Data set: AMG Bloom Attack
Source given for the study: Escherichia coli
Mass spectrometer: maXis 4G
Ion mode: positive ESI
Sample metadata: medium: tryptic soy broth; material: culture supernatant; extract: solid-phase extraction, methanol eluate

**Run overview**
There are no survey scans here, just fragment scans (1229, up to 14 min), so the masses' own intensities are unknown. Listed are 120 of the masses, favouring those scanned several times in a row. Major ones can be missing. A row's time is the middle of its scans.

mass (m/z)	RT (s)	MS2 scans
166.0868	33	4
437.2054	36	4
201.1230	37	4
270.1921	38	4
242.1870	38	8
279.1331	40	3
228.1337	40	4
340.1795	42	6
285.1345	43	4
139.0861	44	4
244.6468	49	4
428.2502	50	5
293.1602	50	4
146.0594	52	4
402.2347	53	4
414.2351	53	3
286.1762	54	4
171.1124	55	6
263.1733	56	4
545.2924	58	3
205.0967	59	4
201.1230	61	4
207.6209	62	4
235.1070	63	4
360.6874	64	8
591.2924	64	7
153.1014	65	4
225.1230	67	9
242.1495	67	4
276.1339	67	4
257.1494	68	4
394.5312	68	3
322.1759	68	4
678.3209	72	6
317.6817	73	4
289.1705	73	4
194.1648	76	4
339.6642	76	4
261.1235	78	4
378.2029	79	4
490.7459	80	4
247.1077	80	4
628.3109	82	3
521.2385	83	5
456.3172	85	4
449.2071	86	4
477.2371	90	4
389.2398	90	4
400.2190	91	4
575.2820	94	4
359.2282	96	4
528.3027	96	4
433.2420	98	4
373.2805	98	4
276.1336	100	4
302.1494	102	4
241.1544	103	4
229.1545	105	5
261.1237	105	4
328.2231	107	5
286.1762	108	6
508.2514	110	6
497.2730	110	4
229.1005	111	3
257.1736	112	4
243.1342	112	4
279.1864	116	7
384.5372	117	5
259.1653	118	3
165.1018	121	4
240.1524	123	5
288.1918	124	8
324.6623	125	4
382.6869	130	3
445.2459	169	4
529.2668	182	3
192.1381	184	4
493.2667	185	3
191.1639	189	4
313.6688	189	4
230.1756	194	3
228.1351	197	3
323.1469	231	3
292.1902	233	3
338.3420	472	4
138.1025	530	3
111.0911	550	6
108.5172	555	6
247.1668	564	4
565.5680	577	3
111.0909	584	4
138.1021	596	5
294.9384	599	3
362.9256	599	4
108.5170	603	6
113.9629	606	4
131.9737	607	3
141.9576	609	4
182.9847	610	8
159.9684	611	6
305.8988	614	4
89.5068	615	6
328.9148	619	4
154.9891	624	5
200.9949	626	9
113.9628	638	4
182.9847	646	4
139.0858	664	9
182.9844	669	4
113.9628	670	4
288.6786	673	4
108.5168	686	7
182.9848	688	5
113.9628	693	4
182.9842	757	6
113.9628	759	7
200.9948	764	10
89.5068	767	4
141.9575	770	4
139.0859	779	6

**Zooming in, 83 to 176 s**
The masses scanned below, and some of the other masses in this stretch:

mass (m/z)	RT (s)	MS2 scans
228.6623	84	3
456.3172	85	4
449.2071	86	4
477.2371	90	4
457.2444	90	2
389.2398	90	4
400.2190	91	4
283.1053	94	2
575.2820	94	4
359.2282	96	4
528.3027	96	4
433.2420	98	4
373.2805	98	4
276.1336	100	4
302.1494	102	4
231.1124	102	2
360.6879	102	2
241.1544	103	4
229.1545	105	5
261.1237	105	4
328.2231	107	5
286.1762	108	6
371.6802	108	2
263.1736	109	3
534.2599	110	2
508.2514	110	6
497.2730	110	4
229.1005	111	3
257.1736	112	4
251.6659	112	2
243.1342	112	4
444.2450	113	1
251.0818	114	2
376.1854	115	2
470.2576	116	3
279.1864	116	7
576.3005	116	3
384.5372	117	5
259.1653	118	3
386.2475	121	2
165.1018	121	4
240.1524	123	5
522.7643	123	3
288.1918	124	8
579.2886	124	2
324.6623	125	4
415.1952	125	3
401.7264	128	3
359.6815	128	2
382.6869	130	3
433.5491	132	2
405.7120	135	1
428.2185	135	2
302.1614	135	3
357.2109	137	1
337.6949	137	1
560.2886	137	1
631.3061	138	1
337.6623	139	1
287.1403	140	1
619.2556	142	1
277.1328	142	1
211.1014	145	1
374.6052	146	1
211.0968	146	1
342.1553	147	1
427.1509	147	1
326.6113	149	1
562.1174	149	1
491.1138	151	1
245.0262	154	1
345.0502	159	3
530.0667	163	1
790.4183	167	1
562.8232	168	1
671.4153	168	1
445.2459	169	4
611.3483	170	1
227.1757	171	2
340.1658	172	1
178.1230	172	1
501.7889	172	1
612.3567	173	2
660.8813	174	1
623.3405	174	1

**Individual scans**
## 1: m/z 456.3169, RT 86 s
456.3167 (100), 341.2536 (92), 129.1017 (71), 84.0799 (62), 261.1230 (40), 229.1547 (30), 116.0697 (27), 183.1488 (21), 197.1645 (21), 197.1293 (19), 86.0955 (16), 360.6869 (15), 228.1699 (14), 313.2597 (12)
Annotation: Likely formula C22H41N5O5 ([M+H]+, ion C22H42N5O5+).
Fragment ions:
  m/z 84.0799 C5H10N+
  m/z 86.0955 C5H12N+
  m/z 116.0697 C5H10NO2+
  m/z 129.1017 C6H13N2O+
  m/z 183.1488 C10H19N2O+
  m/z 197.1293 C10H17N2O2+
  m/z 197.1645 C11H21N2O+
  m/z 228.1699 C11H22N3O2+
  m/z 229.1547 C11H21N2O3+
  m/z 313.2597 C16H33N4O2+
  m/z 341.2536 C17H33N4O3+
  m/z 456.3167 precursor
Ranked candidates for C22H41N5O5 [M+H]+:
  0.09 CC(C)CC(NC(=O)C(NC(=O)C(N)CCCCN)C(C)C)C(=O)N1CCCC1C(=O)O (in silico)
  0.03 CCC(C)C(NC(=O)C(NC(=O)C(N)CCCCN)C(C)C)C(=O)N1CCCC1C(=O)O (in silico)
  0.88 not listed

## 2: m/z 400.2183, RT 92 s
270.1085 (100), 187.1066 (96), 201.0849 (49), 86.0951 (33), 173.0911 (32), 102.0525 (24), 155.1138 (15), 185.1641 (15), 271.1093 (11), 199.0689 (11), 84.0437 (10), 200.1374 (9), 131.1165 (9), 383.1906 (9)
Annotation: Likely formula C17H29N5O6 ([M+H]+, ion C17H30N5O6+).
Fragment ions:
  m/z 84.0437 C4H6NO+
  m/z 86.0951 C5H12N+
  m/z 131.1165 C6H15N2O+
  m/z 173.0911 C7H13N2O3+
  m/z 185.1641 C10H21N2O+
  m/z 187.1066 C8H15N2O3+
  m/z 200.1374 C9H18N3O2+
  m/z 270.1085 C11H16N3O5+
  m/z 383.1906 C17H27N4O6+ (loss of NH3)

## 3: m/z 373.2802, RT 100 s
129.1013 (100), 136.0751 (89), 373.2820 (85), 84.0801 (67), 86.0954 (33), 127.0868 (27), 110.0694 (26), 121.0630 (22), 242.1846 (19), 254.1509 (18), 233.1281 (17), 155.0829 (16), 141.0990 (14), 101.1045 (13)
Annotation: Best ion formula, uncertain: C18H37N4O4+.
Fragment ions:
  m/z 84.0801 C5H10N+
  m/z 86.0954 C5H12N+
  m/z 110.0694 C5H8N3+
  m/z 127.0868 C6H11N2O+
  m/z 129.1013 C6H13N2O+
  m/z 136.0751 C8H10NO+
  m/z 242.1846 C12H24N3O2+
  m/z 373.2820 precursor
Ranked candidates for C18H36N4O4 [M+H]+:
  0.19 Lys-Ile-Leu, CCC(C)C(NC(=O)C(N)CCCCN)C(=O)NC(CC(C)C)C(=O)O
  0.14 Lys-Leu-Leu, CC(C)CC(NC(=O)C(CC(C)C)NC(=O)C(N)CCCCN)C(=O)O
  0.05 Lys-Ile-Ile, CCC(C)C(NC(=O)C(NC(=O)C(N)CCCCN)C(C)CC)C(=O)O
  0.05 Ile-Lys-Ile, CCC(C)C(N)C(=O)NC(CCCCN)C(=O)NC(C(=O)O)C(C)CC
  0.03 CCCCC(NC(=O)C(N)CCCCN)C(=O)NC(CC(C)C)C(=O)O
  0.54 not listed

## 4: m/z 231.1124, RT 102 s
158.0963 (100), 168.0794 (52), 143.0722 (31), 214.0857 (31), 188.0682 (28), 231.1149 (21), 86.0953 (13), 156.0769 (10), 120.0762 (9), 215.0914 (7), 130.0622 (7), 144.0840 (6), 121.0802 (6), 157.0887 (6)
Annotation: [M+H]+ of C13H14N2O2. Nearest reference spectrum Tetrahydroharman-3-carboxylic acid, CC1NC(C(=O)O)Cc2c1[nH]c1ccccc21; the fit is partial, so an isomer is as likely. (Alkaloids and derivatives / Harmala alkaloids).
Fragment ions:
  m/z 158.0963 C11H12N+ (loss of C2H3NO2)
  m/z 168.0794 C12H10N+ (loss of CH5NO2)
  m/z 188.0682 C11H10NO2+ (loss of C2H5N)
  m/z 214.0857 C13H12NO2+ (loss of NH3)
  m/z 231.1149 precursor

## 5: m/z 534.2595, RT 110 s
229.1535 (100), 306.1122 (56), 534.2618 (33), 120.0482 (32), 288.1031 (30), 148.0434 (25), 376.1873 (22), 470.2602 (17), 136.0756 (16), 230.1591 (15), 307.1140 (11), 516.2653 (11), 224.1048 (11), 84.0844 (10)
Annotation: Likely formula C22H39N5O8S ([M+H]+, ion C22H40N5O8S+).
Fragment ions:
  m/z 120.0482 C4H10NOS+
  m/z 136.0756 C8H10NO+
  m/z 148.0434 C5H10NO2S+
  m/z 229.1535 C11H21N2O3+
  m/z 306.1122 C11H20N3O5S+
  m/z 534.2618 precursor

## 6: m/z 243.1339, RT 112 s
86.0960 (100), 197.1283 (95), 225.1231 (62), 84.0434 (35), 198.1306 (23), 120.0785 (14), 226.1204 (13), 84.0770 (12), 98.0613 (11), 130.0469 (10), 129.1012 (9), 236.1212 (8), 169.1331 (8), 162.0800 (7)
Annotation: Likely formula C11H18N2O4 ([M+H]+, ion C11H19N2O4+). Likely class: Carboxylic acids and derivatives.
Fragment ions:
  m/z 84.0434 C4H6NO+
  m/z 86.0960 C5H12N+
  m/z 98.0613 C5H8NO+
  m/z 129.1012 C6H13N2O+
  m/z 169.1331 C9H17N2O+ (loss of C2H2O3)
  m/z 197.1283 C10H17N2O2+ (loss of CH2O2)
  m/z 225.1231 C11H17N2O3+ (loss of H2O)
Ranked candidates for C11H18N2O4 [M+H]+:
  0.38 CC(C)CC1NC(=O)C(CCC(=O)O)NC1=O
  0.06 Pyroglutamylleucine, CC(C)CC(NC(=O)C1CCC(=O)N1)C(=O)O
  0.06 3-(5-butan-2-yl-3,6-dioxopiperazin-2-yl)propanoic acid, CCC(C)C1NC(=O)C(CCC(=O)O)NC1=O
  0.50 not listed

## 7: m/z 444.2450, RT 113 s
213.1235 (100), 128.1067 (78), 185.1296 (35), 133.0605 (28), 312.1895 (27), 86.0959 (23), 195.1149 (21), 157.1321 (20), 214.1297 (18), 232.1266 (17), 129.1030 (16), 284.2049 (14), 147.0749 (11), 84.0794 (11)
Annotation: Likely formula C19H33N5O7 ([M+H]+, ion C19H34N5O7+).
Fragment ions:
  m/z 84.0794 C5H10N+
  m/z 86.0959 C5H12N+
  m/z 128.1067 C7H14NO+
  m/z 129.1030 C6H13N2O+
  m/z 133.0605 C4H9N2O3+
  m/z 157.1321 C8H17N2O+
  m/z 185.1296 C9H17N2O2+
  m/z 195.1149 C15H15+
  m/z 213.1235 C10H17N2O3+
  m/z 232.1266 C9H18N3O4+
  m/z 284.2049 C13H26N5O2+

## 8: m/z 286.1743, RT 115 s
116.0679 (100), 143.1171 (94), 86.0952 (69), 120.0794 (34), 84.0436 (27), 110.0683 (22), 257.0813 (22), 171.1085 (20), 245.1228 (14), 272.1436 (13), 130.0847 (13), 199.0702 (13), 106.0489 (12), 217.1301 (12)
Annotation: Best ion formula, uncertain: C13H24N3O4+. Likely class: Carboxylic acids and derivatives.
Fragment ions:
  m/z 84.0436 C4H6NO+
  m/z 86.0952 C5H12N+
  m/z 106.0489 C3H8NO3+
  m/z 120.0794 C8H10N+
  m/z 130.0847 C6H12NO2+
  m/z 143.1171 C7H15N2O+
  m/z 199.0702 C8H11N2O4+ (loss of C5H13N)
Ranked candidates for C13H23N3O4 [M+H]+:
  0.20 CC(C)CC(N)C(=O)NCC(=O)N1CCCC1C(=O)O
  0.09 Gly-Leu-Pro, CC(C)CC(NC(=O)CN)C(=O)N1CCCC1C(=O)O
  0.08 Gly-Ile-Pro, CCC(C)C(NC(=O)CN)C(=O)N1CCCC1C(=O)O
  0.07 Ile-Gly-Pro, CCC(C)C(N)C(=O)NCC(=O)N1CCCC1C(=O)O
  0.04 Ala-Val-Pro, CC(N)C(=O)NC(C(=O)N1CCCC1C(=O)O)C(C)C
  0.52 not listed

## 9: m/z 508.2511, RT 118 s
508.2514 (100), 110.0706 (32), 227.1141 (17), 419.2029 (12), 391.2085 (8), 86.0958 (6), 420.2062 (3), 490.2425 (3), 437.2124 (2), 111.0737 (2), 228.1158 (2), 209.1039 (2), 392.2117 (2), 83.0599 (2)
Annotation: Likely formula C22H33N7O7 ([M+H]+, ion C22H34N7O7+).
Fragment ions:
  m/z 83.0599 C4H7N2+
  m/z 86.0958 C5H12N+
  m/z 110.0706 C5H8N3+
  m/z 209.1039 C9H13N4O2+
  m/z 391.2085 C18H27N6O4+
  m/z 419.2029 C19H27N6O5+ (loss of C3H7NO2)
  m/z 437.2124 C19H29N6O6+ (loss of C3H5NO)
  m/z 490.2425 C22H32N7O6+ (loss of H2O)
  m/z 508.2514 precursor
Ranked candidates for C22H33N7O7 [M+H]+:
  0.21 CCC(C)C(NC(=O)CNC(=O)C1CCC(=O)N1)C(=O)NC(Cc1cnc[nH]1)C(=O)NC(C)C(=O)O (in silico)
  0.79 not listed

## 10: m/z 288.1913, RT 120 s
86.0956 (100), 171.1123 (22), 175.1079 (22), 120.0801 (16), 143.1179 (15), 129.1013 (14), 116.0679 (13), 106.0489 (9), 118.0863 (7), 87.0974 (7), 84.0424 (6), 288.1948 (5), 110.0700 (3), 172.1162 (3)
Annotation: Likely formula C13H25N3O4 ([M+H]+, ion C13H26N3O4+).
Fragment ions:
  m/z 86.0956 C5H12N+
  m/z 106.0489 C3H8NO3+
  m/z 118.0863 C5H12NO2+
  m/z 120.0801 C8H10N+
  m/z 129.1013 C6H13N2O+
  m/z 143.1179 C7H15N2O+
  m/z 171.1123 C8H15N2O2+
  m/z 175.1079 C7H15N2O3+
Ranked candidates for C13H25N3O4 [M+H]+:
  0.28 Leu-Gly-Val, CC(C)CC(N)C(=O)NCC(=O)NC(C(=O)O)C(C)C
  0.17 Ile-Gly-Val, CCC(C)C(N)C(=O)NCC(=O)NC(C(=O)O)C(C)C
  0.55 not listed

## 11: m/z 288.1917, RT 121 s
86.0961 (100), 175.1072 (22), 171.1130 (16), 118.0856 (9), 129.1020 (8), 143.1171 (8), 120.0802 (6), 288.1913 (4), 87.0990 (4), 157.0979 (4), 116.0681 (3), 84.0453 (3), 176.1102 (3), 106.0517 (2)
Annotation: Likely formula C13H25N3O4 ([M+H]+, ion C13H26N3O4+). Likely class: Polypeptides.
Fragment ions:
  m/z 86.0961 C5H12N+
  m/z 118.0856 C5H12NO2+
  m/z 120.0802 C8H10N+
  m/z 129.1020 C6H13N2O+
  m/z 143.1171 C7H15N2O+
  m/z 171.1130 C8H15N2O2+
  m/z 175.1072 C7H15N2O3+
  m/z 288.1913 precursor
Ranked candidates for C13H25N3O4 [M+H]+:
  0.28 Leu-Gly-Val, CC(C)CC(N)C(=O)NCC(=O)NC(C(=O)O)C(C)C
  0.17 Ile-Gly-Val, CCC(C)C(N)C(=O)NCC(=O)NC(C(=O)O)C(C)C
  0.55 not listed

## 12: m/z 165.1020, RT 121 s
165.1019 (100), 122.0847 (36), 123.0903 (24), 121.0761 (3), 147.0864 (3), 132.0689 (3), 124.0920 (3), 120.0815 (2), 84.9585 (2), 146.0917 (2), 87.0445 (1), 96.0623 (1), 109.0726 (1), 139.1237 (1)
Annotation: Likely formula C9H12N2O ([M+H]+, ion C9H13N2O+).
Fragment ions:
  m/z 120.0815 C8H10N+ (loss of CH3NO)
  m/z 121.0761 C7H9N2+ (loss of C2H4O)
  m/z 123.0903 C7H11N2+ (loss of C2H2O)
  m/z 165.1019 precursor

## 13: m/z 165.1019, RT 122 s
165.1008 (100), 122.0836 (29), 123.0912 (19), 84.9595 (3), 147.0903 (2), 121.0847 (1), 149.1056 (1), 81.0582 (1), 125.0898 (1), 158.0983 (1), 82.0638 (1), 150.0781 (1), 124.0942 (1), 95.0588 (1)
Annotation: Likely formula C9H12N2O ([M+H]+, ion C9H13N2O+). Likely class: Diazines.
Fragment ions:
  m/z 123.0912 C7H11N2+ (loss of C2H2O)
  m/z 147.0903 C9H11N2+ (loss of H2O)
  m/z 165.1008 precursor

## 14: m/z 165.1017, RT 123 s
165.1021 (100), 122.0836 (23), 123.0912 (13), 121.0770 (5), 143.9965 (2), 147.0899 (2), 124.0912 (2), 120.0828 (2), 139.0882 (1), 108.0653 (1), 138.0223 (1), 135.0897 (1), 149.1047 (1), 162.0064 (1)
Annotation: Likely formula C9H12N2O ([M+H]+, ion C9H13N2O+). Likely class: Diazines.
Fragment ions:
  m/z 121.0770 C7H9N2+ (loss of C2H4O)
  m/z 123.0912 C7H11N2+ (loss of C2H2O)
  m/z 135.0897 C8H11N2+ (loss of CH2O)
  m/z 147.0899 C9H11N2+ (loss of H2O)
  m/z 165.1021 precursor

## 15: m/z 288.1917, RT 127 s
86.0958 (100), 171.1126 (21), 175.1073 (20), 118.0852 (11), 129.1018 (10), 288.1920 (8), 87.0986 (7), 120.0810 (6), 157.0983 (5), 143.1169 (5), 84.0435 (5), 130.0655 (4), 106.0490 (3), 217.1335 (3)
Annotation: Likely formula C13H25N3O4 ([M+H]+, ion C13H26N3O4+). Likely class: Polypeptides.
Fragment ions:
  m/z 84.0435 C4H6NO+
  m/z 86.0958 C5H12N+
  m/z 118.0852 C5H12NO2+
  m/z 120.0810 C8H10N+
  m/z 129.1018 C6H13N2O+
  m/z 130.0655 C9H8N+
  m/z 143.1169 C7H15N2O+
  m/z 157.0983 C7H13N2O2+
  m/z 171.1126 C8H15N2O2+
  m/z 175.1073 C7H15N2O3+
  m/z 288.1920 precursor
Ranked candidates for C13H25N3O4 [M+H]+:
  0.28 Leu-Gly-Val, CC(C)CC(N)C(=O)NCC(=O)NC(C(=O)O)C(C)C
  0.17 Ile-Gly-Val, CCC(C)C(N)C(=O)NCC(=O)NC(C(=O)O)C(C)C
  0.55 not listed

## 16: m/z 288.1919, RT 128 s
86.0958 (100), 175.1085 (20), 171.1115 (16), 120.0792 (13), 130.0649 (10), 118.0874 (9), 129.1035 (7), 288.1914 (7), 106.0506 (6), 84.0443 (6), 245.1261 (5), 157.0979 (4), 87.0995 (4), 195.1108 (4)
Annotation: Likely formula C13H25N3O4 ([M+H]+, ion C13H26N3O4+). Likely class: Polypeptides.
Fragment ions:
  m/z 84.0443 C4H6NO+
  m/z 86.0958 C5H12N+
  m/z 106.0506 C3H8NO3+
  m/z 118.0874 C5H12NO2+
  m/z 120.0792 C8H10N+
  m/z 129.1035 C6H13N2O+
  m/z 130.0649 C9H8N+
  m/z 157.0979 C7H13N2O2+
  m/z 171.1115 C8H15N2O2+
  m/z 175.1085 C7H15N2O3+
  m/z 288.1914 precursor
Ranked candidates for C13H25N3O4 [M+H]+:
  0.28 Leu-Gly-Val, CC(C)CC(N)C(=O)NCC(=O)NC(C(=O)O)C(C)C
  0.17 Ile-Gly-Val, CCC(C)C(N)C(=O)NCC(=O)NC(C(=O)O)C(C)C
  0.55 not listed

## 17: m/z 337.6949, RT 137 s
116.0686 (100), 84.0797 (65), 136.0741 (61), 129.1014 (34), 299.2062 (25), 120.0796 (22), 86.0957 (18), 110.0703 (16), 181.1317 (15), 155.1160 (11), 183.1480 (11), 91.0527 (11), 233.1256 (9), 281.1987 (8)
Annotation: Small ions: 86.0957 C5H12N+, 84.0797 C5H10N+. Possible markers: 86.0957 (leucine or isoleucine immonium), 84.0797 (lysine or pipecolate immonium). No confident formula. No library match.

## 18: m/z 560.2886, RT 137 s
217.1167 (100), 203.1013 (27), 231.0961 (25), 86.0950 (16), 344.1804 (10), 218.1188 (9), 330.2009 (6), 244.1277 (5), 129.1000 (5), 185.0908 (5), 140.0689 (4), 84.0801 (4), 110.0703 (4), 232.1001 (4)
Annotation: Likely formula C24H41N5O10 ([M+H]+, ion C24H42N5O10+). Likely class: Polypeptides.
Fragment ions:
  m/z 84.0801 C5H10N+
  m/z 86.0950 C5H12N+
  m/z 110.0703 C5H8N3+
  m/z 185.0908 C8H13N2O3+
  m/z 203.1013 C8H15N2O4+
  m/z 217.1167 C9H17N2O4+
  m/z 231.0961 C9H15N2O5+
  m/z 244.1277 C10H18N3O4+
  m/z 344.1804 C15H26N3O6+
Ranked candidates for C24H41N5O10 [M+H]+:
  0.12 CCC(C)C(NC(=O)C(CCC(=O)O)NC(=O)C(N)C(C)O)C(=O)N1CCCC1C(=O)NC(C(=O)O)C(C)O (in silico)
  0.07 CC(C)CC(NC(=O)C(CCC(=O)O)NC(=O)C(N)C(C)O)C(=O)N1CCCC1C(=O)NC(C(=O)O)C(C)O (in silico)
  0.81 not listed

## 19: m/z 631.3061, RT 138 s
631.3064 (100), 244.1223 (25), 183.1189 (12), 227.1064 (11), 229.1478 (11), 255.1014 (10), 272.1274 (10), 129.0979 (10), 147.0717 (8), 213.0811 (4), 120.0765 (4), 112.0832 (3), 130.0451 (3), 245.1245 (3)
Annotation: Candidate ion formulas, none certain: C33H47N2O8S+ 0.08. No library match.

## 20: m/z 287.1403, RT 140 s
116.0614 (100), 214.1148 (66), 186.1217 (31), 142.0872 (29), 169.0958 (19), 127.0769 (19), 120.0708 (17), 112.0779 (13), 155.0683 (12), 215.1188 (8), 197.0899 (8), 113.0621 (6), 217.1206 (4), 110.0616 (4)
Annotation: Best ion formula, uncertain: C16H19N2O3+. Another ion of the same compound would help confirm this.
Fragment ions:
  m/z 142.0872 C7H12NO2+
  m/z 155.0683 C8H11O3+
  m/z 169.0958 C8H13N2O2+
  m/z 197.0899 C9H13N2O3+ (loss of C7H6)
  m/z 217.1206 C14H17O2+ (loss of C2H2N2O)

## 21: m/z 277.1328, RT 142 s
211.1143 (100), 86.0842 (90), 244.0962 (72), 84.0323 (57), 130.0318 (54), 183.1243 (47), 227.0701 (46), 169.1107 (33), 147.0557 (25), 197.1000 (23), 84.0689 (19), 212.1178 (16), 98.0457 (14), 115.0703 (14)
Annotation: Candidate ion formulas, none certain: C10H21N4O3S+ 0.13. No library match.

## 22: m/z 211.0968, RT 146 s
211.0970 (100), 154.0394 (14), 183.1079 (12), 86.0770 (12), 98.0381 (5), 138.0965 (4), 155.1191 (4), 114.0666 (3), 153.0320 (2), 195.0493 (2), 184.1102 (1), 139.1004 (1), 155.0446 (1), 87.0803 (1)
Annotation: No confident formula. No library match.

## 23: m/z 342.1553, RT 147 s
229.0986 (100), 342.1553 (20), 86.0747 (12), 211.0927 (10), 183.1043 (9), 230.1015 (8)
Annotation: No confident formula. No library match.

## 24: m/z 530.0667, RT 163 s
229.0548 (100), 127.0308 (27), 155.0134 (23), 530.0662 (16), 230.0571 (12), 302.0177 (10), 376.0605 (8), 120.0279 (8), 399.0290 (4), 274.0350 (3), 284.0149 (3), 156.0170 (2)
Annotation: Candidate ion formulas, none certain: C13H26NO17P2+ 0.36. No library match.

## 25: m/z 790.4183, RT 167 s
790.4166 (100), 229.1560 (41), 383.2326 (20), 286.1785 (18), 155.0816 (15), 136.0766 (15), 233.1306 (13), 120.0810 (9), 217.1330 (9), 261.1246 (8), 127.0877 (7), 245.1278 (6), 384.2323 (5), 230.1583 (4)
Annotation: [M+H]+ of C41H55N7O9; probably CCC(C)C(NC(=O)C1CCCN1C(=O)CNC(=O)C1CCCN1C(=O)C(Cc1ccccc1)NC(=O)C1CCCN1C(=O)C(N)Cc1ccc(O)cc1)C(=O)O or a near isomer.
Fragment ions:
  m/z 120.0810 C8H10N+
  m/z 127.0877 C6H11N2O+
  m/z 136.0766 C8H10NO+
  m/z 155.0816 C7H11N2O2+
  m/z 217.1330 C13H17N2O+
  m/z 233.1306 C18H17+
  m/z 245.1278 C14H17N2O2+
  m/z 790.4166 precursor

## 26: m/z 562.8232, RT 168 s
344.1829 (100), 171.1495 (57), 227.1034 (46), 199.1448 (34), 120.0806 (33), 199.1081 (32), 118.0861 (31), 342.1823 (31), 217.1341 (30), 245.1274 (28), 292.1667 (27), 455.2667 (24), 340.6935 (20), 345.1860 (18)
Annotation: Small ions: 118.0861 C5H12NO2+. No confident formula. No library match.

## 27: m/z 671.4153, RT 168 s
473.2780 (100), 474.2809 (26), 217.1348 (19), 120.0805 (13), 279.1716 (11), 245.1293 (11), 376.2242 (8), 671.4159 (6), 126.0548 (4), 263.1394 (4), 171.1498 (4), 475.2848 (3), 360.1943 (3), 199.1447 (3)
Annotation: [M+H]+ of C35H54N6O7; a weak lead is CC(C)CC(NC(=O)C(Cc1ccccc1)NC(=O)C1CCCN1C(=O)C1CCCN1C(=O)C(NC(=O)C(N)C(C)C)C(C)C)C(=O)O or something close to it. Likely class: Polypeptides.
Fragment ions:
  m/z 120.0805 C8H10N+
  m/z 126.0548 C6H8NO2+
  m/z 217.1348 C13H17N2O+
  m/z 473.2780 C25H37N4O5+
  m/z 671.4159 precursor

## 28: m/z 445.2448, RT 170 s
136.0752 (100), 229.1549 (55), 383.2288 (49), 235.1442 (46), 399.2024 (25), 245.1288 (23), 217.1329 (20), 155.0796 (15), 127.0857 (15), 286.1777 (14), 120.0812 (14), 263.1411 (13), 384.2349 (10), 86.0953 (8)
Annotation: Precursor loses C2H6O to 399.2024. Small ions: 120.0812 C8H10N+, 86.0953 C5H12N+. Candidate ion formulas, none certain: C23H33N4O5+ 0.11. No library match.

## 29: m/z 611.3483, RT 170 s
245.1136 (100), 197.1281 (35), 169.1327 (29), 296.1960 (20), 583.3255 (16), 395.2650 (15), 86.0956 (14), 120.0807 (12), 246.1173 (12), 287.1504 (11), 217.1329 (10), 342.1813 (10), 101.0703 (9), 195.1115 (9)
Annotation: Small ions: 120.0807 C8H10N+, 101.0703 C4H9N2O+, 86.0956 C5H12N+. No confident formula. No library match.

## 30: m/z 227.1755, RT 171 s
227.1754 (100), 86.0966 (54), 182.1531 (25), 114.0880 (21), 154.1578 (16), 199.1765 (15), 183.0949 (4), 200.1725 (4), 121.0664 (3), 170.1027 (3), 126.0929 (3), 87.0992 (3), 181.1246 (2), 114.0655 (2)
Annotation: Likely formula C12H22N2O2 ([M+H]+, ion C12H23N2O2+). A better scan would help confirm this.
Fragment ions:
  m/z 86.0966 C5H12N+
  m/z 154.1578 C10H20N+ (loss of C2H3NO2)
  m/z 182.1531 C11H20NO+ (loss of CH3NO)
  m/z 227.1754 precursor
Ranked candidates for C12H22N2O2 [M+H]+:
  0.27 Cyclo(L-leucyl-leucyl), CC(C)CC1NC(=O)C(CC(C)C)NC1=O
  0.06 Cyclo-(Leu-Ile), CCC(C)C1N=C(O)C(CC(C)C)N=C1O
  0.06 cyclo(L-isoleucyl-isoleucyl), CCC(C)C1NC(=O)C(C(C)CC)NC1=O
  0.04 3,3,6,6-tetraethylpiperazine-2,5-dione, CCC1(CC)NC(=O)C(CC)(CC)NC1=O
  0.57 not listed

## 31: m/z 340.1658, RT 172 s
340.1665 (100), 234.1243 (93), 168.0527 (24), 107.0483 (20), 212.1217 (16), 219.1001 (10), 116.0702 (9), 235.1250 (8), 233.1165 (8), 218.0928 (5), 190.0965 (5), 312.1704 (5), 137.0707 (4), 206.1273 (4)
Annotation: Best ion formula, uncertain: C19H22N3O3+.
Fragment ions:
  m/z 107.0483 C7H7O+
  m/z 116.0702 C5H10NO2+
  m/z 137.0707 C7H9N2O+
  m/z 190.0965 C10H12N3O+
  m/z 206.1273 C11H16N3O+
  m/z 218.0928 C11H12N3O2+
  m/z 219.1001 C13H15O3+
  m/z 233.1165 C14H17O3+
  m/z 234.1243 C12H16N3O2+
  m/z 312.1704 C18H22N3O2+ (loss of CO)
  m/z 340.1665 precursor

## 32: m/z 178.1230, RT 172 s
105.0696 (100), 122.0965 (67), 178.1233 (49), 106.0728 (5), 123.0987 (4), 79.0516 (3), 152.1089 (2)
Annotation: [M+H]+ of C11H15NO, probably N-Phenethylpropionamide, CCC(=O)NCCc1ccccc1. Likely class: Benzene and substituted derivatives.
Fragment ions:
  m/z 105.0696 C8H9+ (piece *CCc1ccccc1)
  m/z 122.0965 C8H12N+ (piece *NCCc1ccccc1)
  m/z 178.1233 precursor
Ranked candidates for C11H15NO [M+H]+:
  0.76 N-Phenethylpropionamide, CCC(=O)NCCc1ccccc1
  0.24 not listed

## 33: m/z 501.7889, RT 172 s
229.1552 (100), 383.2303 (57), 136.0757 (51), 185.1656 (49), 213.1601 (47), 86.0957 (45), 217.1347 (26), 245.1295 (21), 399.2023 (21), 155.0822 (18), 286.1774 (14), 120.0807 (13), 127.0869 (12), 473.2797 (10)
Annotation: Small ions: 120.0807 C8H10N+, 86.0957 C5H12N+. Possible markers: 86.0957 (leucine or isoleucine immonium). No confident formula. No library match.

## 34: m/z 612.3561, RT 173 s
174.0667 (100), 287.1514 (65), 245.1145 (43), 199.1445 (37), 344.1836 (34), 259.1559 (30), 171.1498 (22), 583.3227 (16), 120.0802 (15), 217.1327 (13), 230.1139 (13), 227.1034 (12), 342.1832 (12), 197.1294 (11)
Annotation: No confident formula. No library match.

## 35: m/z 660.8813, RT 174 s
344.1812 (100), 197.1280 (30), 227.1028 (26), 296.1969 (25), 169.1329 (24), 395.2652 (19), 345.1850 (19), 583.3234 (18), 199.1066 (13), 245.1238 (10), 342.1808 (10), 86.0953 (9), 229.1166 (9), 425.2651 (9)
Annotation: Small ions: 86.0953 C5H12N+. No confident formula. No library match.

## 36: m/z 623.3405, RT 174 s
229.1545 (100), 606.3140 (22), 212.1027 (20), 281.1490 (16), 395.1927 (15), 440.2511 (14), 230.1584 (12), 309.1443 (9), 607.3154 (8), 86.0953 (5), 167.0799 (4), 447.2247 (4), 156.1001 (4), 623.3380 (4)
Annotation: Likely formula C29H46N6O9 ([M+H]+, ion C29H47N6O9+).
Fragment ions:
  m/z 86.0953 C5H12N+
  m/z 212.1027 C9H14N3O3+
  m/z 229.1545 C11H21N2O3+
  m/z 395.1927 C18H27N4O6+
  m/z 606.3140 C29H44N5O9+ (loss of NH3)
  m/z 623.3380 precursor

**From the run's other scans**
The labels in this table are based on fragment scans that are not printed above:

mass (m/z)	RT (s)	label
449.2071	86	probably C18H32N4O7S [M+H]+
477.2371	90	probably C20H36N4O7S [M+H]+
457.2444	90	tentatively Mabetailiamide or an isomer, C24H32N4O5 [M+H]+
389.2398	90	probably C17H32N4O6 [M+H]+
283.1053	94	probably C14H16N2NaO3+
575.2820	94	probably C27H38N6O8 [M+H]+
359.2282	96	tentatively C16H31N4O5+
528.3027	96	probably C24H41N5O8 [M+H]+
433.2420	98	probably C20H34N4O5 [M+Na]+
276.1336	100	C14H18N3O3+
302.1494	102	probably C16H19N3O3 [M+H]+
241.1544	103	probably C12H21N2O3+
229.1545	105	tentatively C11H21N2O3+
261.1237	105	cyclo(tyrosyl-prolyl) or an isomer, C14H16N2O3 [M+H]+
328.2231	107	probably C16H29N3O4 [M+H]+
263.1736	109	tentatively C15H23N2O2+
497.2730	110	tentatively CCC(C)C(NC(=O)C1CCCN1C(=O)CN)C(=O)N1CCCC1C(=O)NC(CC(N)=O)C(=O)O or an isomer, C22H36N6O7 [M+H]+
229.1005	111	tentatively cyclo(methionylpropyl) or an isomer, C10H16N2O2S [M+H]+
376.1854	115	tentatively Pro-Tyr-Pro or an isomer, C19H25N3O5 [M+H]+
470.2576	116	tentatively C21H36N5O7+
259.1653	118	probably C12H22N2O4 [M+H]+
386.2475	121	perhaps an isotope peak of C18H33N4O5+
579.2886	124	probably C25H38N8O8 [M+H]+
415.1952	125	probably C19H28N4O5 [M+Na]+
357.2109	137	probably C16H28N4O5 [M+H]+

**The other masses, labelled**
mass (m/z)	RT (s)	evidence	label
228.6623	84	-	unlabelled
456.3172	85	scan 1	probably C22H41N5O5 [M+H]+
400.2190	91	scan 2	probably C17H29N5O6 [M+H]+
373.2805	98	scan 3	tentatively C18H37N4O4+
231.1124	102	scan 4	tentatively Tetrahydroharman-3-carboxylic acid or an isomer, C13H14N2O2 [M+H]+
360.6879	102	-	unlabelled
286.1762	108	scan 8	tentatively C13H24N3O4+
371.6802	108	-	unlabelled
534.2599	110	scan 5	probably C22H39N5O8S [M+H]+
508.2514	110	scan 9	probably C22H33N7O7 [M+H]+
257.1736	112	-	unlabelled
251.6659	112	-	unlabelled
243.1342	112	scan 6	probably C11H18N2O4 [M+H]+
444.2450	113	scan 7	probably C19H33N5O7 [M+H]+
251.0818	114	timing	probably [M+Na]+ of the molecule that gives 229.1005 (tentatively cyclo(methionylpropyl) or an isomer)
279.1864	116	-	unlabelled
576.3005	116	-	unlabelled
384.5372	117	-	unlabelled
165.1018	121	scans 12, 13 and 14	probably C9H12N2O [M+H]+
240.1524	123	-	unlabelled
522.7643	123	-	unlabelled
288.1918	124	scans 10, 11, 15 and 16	probably C13H25N3O4 [M+H]+
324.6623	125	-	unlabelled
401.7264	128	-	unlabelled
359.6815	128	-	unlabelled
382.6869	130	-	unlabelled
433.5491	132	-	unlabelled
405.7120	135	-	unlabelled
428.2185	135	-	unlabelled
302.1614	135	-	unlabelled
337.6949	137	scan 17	unlabelled
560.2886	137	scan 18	probably C24H41N5O10 [M+H]+
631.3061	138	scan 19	unlabelled
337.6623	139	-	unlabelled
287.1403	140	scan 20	tentatively C16H19N2O3+
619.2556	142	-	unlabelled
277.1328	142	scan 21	unlabelled
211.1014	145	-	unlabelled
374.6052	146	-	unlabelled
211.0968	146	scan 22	unlabelled
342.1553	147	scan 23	unlabelled
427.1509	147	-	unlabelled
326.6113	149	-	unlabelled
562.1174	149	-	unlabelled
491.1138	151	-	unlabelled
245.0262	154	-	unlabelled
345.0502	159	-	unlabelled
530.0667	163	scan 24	unlabelled
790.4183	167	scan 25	likely CCC(C)C(NC(=O)C1CCCN1C(=O)CNC(=O)C1CCCN1C(=O)C(Cc1ccccc1)NC(=O)C1CCCN1C(=O)C(N)Cc1ccc(O)cc1)C(=O)O or an isomer, C41H55N7O9 [M+H]+
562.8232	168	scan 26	unlabelled
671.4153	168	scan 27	tentatively CC(C)CC(NC(=O)C(Cc1ccccc1)NC(=O)C1CCCN1C(=O)C1CCCN1C(=O)C(NC(=O)C(N)C(C)C)C(C)C)C(=O)O or an isomer, C35H54N6O7 [M+H]+
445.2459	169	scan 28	unlabelled
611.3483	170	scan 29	unlabelled
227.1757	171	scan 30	probably C12H22N2O2 [M+H]+
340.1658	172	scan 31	tentatively C19H22N3O3+
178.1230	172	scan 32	likely N-Phenethylpropionamide, C11H15NO [M+H]+
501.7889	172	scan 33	unlabelled
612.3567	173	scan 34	unlabelled
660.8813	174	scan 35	unlabelled
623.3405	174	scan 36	probably C29H46N6O9 [M+H]+

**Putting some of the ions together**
- At 111 s, 2 masses probably come from one molecule, tentatively cyclo(methionylpropyl) or an isomer (C10H16N2O2S): 229.1005 [M+H]+ and 251.0818 [M+Na]+.